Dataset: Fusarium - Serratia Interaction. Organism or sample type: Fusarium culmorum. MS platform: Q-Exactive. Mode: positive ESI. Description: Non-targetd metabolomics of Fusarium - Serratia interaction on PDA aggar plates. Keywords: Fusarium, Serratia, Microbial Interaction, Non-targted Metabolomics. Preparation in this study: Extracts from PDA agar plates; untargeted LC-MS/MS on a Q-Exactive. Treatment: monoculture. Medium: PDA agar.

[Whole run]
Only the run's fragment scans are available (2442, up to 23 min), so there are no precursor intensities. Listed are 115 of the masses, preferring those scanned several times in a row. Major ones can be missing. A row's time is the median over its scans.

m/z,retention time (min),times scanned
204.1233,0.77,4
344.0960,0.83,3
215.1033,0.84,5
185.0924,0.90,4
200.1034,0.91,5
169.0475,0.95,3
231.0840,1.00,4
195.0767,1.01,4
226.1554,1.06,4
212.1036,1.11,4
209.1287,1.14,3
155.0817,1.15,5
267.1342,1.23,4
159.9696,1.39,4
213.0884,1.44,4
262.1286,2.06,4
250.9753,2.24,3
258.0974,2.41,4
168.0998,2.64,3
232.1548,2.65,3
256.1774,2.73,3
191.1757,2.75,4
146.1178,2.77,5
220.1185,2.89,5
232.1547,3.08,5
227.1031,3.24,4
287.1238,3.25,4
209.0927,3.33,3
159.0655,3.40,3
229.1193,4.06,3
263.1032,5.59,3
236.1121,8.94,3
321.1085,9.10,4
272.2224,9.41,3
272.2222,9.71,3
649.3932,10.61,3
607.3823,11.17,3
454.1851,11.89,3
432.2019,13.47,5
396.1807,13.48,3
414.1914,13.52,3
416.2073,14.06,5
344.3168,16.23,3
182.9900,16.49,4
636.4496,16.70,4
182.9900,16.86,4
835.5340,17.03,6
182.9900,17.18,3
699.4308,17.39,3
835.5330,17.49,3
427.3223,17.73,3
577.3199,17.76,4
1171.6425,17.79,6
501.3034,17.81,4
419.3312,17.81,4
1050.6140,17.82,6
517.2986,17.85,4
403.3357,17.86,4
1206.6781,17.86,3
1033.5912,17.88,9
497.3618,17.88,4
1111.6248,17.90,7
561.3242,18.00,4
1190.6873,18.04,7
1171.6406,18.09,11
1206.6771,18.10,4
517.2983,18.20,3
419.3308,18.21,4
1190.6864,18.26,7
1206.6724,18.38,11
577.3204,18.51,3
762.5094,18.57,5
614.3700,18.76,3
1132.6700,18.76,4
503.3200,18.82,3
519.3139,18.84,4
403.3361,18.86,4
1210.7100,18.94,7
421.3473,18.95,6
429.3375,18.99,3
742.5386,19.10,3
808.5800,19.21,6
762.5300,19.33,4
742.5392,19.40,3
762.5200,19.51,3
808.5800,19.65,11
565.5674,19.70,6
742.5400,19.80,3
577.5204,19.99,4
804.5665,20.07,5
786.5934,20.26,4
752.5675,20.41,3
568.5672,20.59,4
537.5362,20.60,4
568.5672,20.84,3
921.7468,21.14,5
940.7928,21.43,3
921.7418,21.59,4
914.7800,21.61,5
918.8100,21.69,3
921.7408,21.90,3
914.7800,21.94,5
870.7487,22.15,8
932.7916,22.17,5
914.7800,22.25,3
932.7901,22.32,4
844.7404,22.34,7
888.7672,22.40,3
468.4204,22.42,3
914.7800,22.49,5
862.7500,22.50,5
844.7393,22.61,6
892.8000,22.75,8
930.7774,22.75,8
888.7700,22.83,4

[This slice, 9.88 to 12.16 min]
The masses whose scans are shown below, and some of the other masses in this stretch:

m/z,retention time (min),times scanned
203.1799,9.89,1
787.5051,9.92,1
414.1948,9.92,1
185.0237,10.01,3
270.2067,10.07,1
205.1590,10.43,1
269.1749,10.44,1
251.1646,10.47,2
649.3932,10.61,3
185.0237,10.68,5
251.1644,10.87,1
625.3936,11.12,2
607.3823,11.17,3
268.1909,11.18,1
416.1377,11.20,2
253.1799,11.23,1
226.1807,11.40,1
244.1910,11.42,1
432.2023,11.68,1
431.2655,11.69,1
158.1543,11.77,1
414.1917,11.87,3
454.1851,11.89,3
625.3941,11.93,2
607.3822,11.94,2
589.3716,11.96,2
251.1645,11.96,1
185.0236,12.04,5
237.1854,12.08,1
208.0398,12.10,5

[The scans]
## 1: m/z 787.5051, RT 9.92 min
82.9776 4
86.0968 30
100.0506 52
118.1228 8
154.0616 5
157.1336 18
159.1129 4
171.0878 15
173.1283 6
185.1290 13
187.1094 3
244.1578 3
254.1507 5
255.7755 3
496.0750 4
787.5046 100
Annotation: By mass alone: 159.1129 C7H15N2O2+, 118.1228 C6H16NO+, 100.0506 C3H6N3O+, 86.0968 C5H12N+.

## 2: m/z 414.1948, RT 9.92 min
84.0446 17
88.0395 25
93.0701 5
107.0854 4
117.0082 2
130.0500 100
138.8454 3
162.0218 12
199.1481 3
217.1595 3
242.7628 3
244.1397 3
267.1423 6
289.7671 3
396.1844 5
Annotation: Composition C20H32NO6S+; not identified further. Confidence 0.92.
Peak assignments:
  84.0446: C4H6NO+
  88.0395: C3H6NO2+
  93.0701: C7H9+
  130.0500: C5H8NO3+
  162.0218: C5H8NO3S+
  267.1423: C15H23O2S+
  396.1844: C20H30NO5S+

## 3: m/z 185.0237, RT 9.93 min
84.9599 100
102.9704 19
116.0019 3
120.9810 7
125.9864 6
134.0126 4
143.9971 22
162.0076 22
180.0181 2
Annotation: Probably not a sample metabolite as such: calcium adduct ion, CaC5H9N2O3+. Confidence 0.93.

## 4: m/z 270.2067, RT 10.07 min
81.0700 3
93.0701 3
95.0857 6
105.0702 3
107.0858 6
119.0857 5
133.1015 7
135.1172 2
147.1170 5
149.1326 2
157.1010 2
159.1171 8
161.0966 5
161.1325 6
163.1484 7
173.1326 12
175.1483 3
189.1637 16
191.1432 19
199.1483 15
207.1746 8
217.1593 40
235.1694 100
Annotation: Ion C15H28NO3+, likely [M+NH4]+ of C15H24O3; structure open. Confidence 0.96. Likely class: Prenol lipids.
Peak assignments:
  95.0857: C7H11+
  107.0858: C8H11+
  119.0857: C9H11+
  133.1015: C10H13+
  147.1170: C11H15+
  159.1171: C12H15+
  161.1325: C12H17+
  163.1484: C12H19+
  173.1326: C13H17+
  189.1637: C14H21+
  191.1432: C13H19O+
  199.1483: C15H19+
  207.1746: C14H23O+
  217.1593: C15H21O+
  235.1694: C15H23O2+

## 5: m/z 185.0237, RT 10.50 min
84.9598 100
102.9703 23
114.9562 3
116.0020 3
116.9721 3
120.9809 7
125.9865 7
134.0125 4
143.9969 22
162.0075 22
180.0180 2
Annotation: Probably not a sample metabolite as such: calcium adduct ion, CaC5H9N2O3+. Confidence 0.93.

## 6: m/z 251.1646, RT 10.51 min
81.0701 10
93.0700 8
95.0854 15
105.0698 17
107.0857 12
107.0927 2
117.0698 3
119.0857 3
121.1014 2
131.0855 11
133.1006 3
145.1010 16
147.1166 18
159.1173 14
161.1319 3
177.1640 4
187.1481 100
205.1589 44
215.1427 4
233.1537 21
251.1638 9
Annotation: Ion C15H23O3+, likely [M+H]+ of C15H22O3; structure open. Confidence 0.89.
Peak assignments:
  81.0701: C6H9+
  93.0700: C7H9+
  95.0854: C7H11+
  105.0698: C8H9+
  107.0857: C8H11+
  131.0855: C10H11+
  145.1010: C11H13+
  147.1166: C11H15+
  159.1173: C12H15+
  187.1481: C14H19+
  205.1589: C14H21O+
  215.1427: C15H19O+
  233.1537: C15H21O2+
  251.1638: precursor

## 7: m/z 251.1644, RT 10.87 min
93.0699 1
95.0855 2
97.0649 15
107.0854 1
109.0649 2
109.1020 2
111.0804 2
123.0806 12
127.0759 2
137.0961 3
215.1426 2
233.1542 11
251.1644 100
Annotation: Ion C15H23O3+, likely [M+H]+ of C15H22O3; structure open. Confidence 0.96.
Peak assignments:
  93.0699: C7H9+
  95.0855: C7H11+
  97.0649: C6H9O+
  107.0854: C8H11+
  109.0649: C7H9O+
  109.1020: C8H13+
  111.0804: C7H11O+
  123.0806: C8H11O+
  127.0759: C7H11O2+
  137.0961: C9H13O+
  215.1426: C15H19O+
  233.1542: C15H21O2+
  251.1644: precursor

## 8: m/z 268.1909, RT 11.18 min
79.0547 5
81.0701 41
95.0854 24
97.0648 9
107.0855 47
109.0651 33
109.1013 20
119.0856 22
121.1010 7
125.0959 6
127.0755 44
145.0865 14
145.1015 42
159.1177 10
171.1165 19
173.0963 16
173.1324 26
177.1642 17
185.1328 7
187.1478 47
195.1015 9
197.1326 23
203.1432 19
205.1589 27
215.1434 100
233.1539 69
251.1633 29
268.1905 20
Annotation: Ion C15H26NO3+, likely [M+NH4]+ of C15H22O3; structure open. Confidence 0.99.
Peak assignments:
  79.0547: C6H7+
  81.0701: C6H9+
  95.0854: C7H11+
  97.0648: C6H9O+
  107.0855: C8H11+
  109.0651: C7H9O+
  109.1013: C8H13+
  119.0856: C9H11+
  121.1010: C9H13+
  125.0959: C8H13O+
  127.0755: C7H11O2+
  145.0865: C7H13O3+
  145.1015: C11H13+
  159.1177: C12H15+
  171.1165: C13H15+
  173.0963: C12H13O+
  173.1324: C13H17+
  177.1642: C13H21+
  185.1328: C14H17+
  187.1478: C14H19+
  195.1015: C11H15O3+
  197.1326: C15H17+
  203.1432: C14H19O+
  205.1589: C14H21O+
  215.1434: C15H19O+
  233.1539: C15H21O2+
  251.1633: C15H23O3+
  268.1905: precursor

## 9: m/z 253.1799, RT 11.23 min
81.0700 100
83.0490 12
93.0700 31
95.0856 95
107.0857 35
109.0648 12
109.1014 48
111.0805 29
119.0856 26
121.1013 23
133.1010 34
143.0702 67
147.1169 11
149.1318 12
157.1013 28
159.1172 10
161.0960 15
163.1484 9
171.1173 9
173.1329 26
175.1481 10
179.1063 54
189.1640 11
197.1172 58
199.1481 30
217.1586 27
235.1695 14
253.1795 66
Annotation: Ion C15H25O3+, likely [M+H]+ of C15H24O3; structure open. Confidence 0.91.
Peak assignments:
  81.0700: C6H9+
  83.0490: C5H7O+
  93.0700: C7H9+
  95.0856: C7H11+
  107.0857: C8H11+
  109.0648: C7H9O+
  109.1014: C8H13+
  111.0805: C7H11O+
  119.0856: C9H11+
  121.1013: C9H13+
  133.1010: C10H13+
  143.0702: C7H11O3+
  147.1169: C11H15+
  149.1318: C11H17+
  157.1013: C12H13+
  159.1172: C12H15+
  163.1484: C12H19+
  171.1173: C13H15+
  173.1329: C13H17+
  175.1481: C13H19+
  179.1063: C11H15O2+
  189.1640: C14H21+
  197.1172: C11H17O3+
  199.1481: C15H19+
  217.1586: C15H21O+
  235.1695: C15H23O2+
  253.1795: precursor

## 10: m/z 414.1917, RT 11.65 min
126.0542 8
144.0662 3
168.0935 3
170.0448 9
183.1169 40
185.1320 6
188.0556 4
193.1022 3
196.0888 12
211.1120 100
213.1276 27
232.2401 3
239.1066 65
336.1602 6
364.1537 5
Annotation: Composition C23H28NO6+; not identified further. Confidence 0.98.
Peak assignments:
  126.0542: C6H8NO2+
  170.0448: C7H8NO4+
  183.1169: C14H15+
  185.1320: C14H17+
  196.0888: C14H12O+•
  211.1120: C15H15O+
  213.1276: C15H17O+
  239.1066: C16H15O2+
  336.1602: C21H22NO3+
  364.1537: C22H22NO4+

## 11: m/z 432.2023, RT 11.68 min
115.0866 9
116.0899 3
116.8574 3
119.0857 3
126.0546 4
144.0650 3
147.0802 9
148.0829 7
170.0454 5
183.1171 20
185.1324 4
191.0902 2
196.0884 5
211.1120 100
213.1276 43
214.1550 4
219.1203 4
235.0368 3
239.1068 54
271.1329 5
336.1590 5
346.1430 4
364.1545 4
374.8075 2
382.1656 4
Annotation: Composition C23H30NO7+; not identified further. Confidence 0.98. Likely class: Prenol lipids.
Peak assignments:
  126.0546: C6H8NO2+
  147.0802: C10H11O+
  170.0454: C7H8NO4+
  183.1171: C14H15+
  211.1120: C15H15O+
  213.1276: C15H17O+
  239.1068: C16H15O2+
  271.1329: C17H19O3+
  336.1590: C21H22NO3+
  382.1656: C22H24NO5+

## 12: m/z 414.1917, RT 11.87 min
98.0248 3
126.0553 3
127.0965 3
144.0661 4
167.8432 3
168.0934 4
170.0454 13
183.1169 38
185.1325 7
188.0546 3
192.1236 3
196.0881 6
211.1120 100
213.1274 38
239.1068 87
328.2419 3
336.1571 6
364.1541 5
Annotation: Composition C23H28NO6+; not identified further. Confidence 0.98.
Peak assignments:
  170.0454: C7H8NO4+
  183.1169: C14H15+
  185.1325: C14H17+
  211.1120: C15H15O+
  213.1274: C15H17O+
  239.1068: C16H15O2+
  364.1541: C22H22NO4+

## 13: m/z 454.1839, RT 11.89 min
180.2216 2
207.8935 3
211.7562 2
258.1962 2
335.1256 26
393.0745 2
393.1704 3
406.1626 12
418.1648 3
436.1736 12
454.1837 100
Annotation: Formula C23H29NO7 ([M+Na]+), rings plus double bonds: 10. No structure assigned.
Peak assignments:
  335.1256: C19H20NaO4+
  406.1626: C22H25NNaO5+
  436.1736: C23H27NNaO6+
  454.1837: precursor

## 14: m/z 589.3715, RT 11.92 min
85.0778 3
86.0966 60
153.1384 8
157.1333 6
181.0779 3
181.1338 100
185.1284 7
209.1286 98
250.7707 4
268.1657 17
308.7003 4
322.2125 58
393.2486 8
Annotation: Best ion formula, uncertain: C30H49N6O6+. Confidence 0.51.
Peak assignments:
  86.0966: C5H12N+
  153.1384: C9H17N2+
  157.1333: C8H17N2O+
  181.1338: C10H17N2O+
  185.1284: C9H17N2O2+
  209.1286: C11H17N2O2+
  268.1657: C13H22N3O3+
  322.2125: C17H28N3O3+
  393.2486: C20H33N4O4+

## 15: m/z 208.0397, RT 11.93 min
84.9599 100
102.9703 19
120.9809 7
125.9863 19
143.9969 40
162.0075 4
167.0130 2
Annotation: Probably not a sample metabolite as such: calcium adduct ion, CaC7H10N3O2+. Confidence 0.80.

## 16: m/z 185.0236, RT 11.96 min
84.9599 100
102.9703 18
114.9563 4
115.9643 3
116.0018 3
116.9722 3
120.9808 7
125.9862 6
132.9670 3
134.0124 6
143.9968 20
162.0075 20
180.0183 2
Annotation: Probably not a sample metabolite as such: calcium adduct ion, CaC5H9N2O3+. Confidence 0.93.

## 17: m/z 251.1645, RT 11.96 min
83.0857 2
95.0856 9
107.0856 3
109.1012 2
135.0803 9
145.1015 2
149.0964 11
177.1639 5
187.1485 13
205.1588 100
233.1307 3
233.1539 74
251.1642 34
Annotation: Ion C15H23O3+, likely [M+H]+ of C15H22O3; structure open. Confidence 0.99.
Peak assignments:
  95.0856: C7H11+
  135.0803: C9H11O+
  149.0964: C10H13O+
  177.1639: C13H21+
  187.1485: C14H19+
  205.1588: C14H21O+
  233.1539: C15H21O2+
  251.1642: precursor

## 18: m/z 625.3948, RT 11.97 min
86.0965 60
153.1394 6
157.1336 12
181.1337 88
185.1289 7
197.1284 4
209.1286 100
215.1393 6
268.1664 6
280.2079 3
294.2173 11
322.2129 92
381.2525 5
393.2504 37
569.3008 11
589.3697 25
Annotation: Best ion formula, uncertain: C30H53N6O8+. Confidence 0.65.
Peak assignments:
  86.0965: C5H12N+
  153.1394: C9H17N2+
  157.1336: C8H17N2O+
  181.1337: C10H17N2O+
  185.1289: C9H17N2O2+
  209.1286: C11H17N2O2+
  215.1393: C10H19N2O3+
  268.1664: C13H22N3O3+
  294.2173: C16H28N3O2+
  322.2129: C17H28N3O3+
  589.3697: C30H49N6O6+

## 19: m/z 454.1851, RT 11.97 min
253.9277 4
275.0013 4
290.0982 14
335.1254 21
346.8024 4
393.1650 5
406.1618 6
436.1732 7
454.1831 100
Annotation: Losses from the precursor: H2O to 436.1732.

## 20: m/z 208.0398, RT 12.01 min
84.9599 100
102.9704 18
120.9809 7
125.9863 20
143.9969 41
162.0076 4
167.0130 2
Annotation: Probably not a sample metabolite as such: calcium adduct ion, CaC7H10N3O2+. Confidence 0.80.

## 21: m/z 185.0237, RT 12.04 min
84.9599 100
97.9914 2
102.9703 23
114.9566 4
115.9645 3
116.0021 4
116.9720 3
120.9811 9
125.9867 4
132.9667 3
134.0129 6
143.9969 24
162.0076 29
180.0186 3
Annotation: Probably not a sample metabolite as such: calcium adduct ion, CaC5H9N2O3+. Confidence 0.93.

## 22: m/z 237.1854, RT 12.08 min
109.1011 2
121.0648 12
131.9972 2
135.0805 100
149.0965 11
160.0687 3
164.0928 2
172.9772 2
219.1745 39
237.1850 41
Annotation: Composition C15H25O2+; not identified further. Confidence 1.00.
Peak assignments:
  121.0648: C8H9O+
  135.0805: C9H11O+
  149.0965: C10H13O+
  219.1745: C15H23O+
  237.1850: precursor

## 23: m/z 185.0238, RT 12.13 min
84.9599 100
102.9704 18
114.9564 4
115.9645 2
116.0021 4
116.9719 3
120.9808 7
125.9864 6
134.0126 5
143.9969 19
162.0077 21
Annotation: Probably not a sample metabolite as such: calcium adduct ion, CaC5H9N2O3+. Confidence 0.93.

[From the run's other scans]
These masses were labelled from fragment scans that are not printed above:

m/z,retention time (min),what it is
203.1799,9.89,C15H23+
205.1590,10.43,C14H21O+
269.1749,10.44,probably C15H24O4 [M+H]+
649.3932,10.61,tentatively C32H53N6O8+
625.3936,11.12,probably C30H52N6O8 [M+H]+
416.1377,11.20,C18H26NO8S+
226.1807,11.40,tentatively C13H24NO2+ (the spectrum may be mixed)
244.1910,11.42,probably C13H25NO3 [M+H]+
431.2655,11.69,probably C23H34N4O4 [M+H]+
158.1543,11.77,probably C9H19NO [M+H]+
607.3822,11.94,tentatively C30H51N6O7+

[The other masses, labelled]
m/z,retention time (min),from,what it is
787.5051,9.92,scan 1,unlabelled
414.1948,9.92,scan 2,C20H32NO6S+
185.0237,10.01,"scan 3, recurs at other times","probably a calcium adduct ion (perhaps background, or a peak's tail)"
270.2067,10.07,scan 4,probably C15H24O3 [M+NH4]+
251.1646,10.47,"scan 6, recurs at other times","probably C15H22O3 [M+H]+ (perhaps background, or a peak's tail)"
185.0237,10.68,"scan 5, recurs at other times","probably a calcium adduct ion (perhaps background, or a peak's tail)"
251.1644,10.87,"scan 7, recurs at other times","probably C15H22O3 [M+H]+ (perhaps background, or a peak's tail)"
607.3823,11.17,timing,probably [M+H-H2O]+ of the molecule that gives 625.3936 (C30H52N6O8)
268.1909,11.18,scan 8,probably C15H22O3 [M+NH4]+
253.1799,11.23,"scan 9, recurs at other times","probably C15H24O3 [M+H]+ (perhaps background, or a peak's tail)"
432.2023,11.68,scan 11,C23H30NO7+
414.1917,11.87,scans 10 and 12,C23H28NO6+
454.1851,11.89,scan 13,probably C23H29NO7 [M+Na]+
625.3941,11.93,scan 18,tentatively C30H53N6O8+
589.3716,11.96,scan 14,tentatively C30H49N6O6+
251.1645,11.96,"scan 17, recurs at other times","probably C15H22O3 [M+H]+ (perhaps background, or a peak's tail)"
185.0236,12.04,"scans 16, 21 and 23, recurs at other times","probably a calcium adduct ion (perhaps background, or a peak's tail)"
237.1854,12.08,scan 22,C15H25O2+
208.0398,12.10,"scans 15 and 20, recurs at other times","probably a calcium adduct ion (perhaps background, or a peak's tail)"

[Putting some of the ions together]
- At 11.12 min, 2 masses probably come from one molecule, C30H52N6O8: 625.3936 [M+H]+ and 607.3823 [M+H-H2O]+.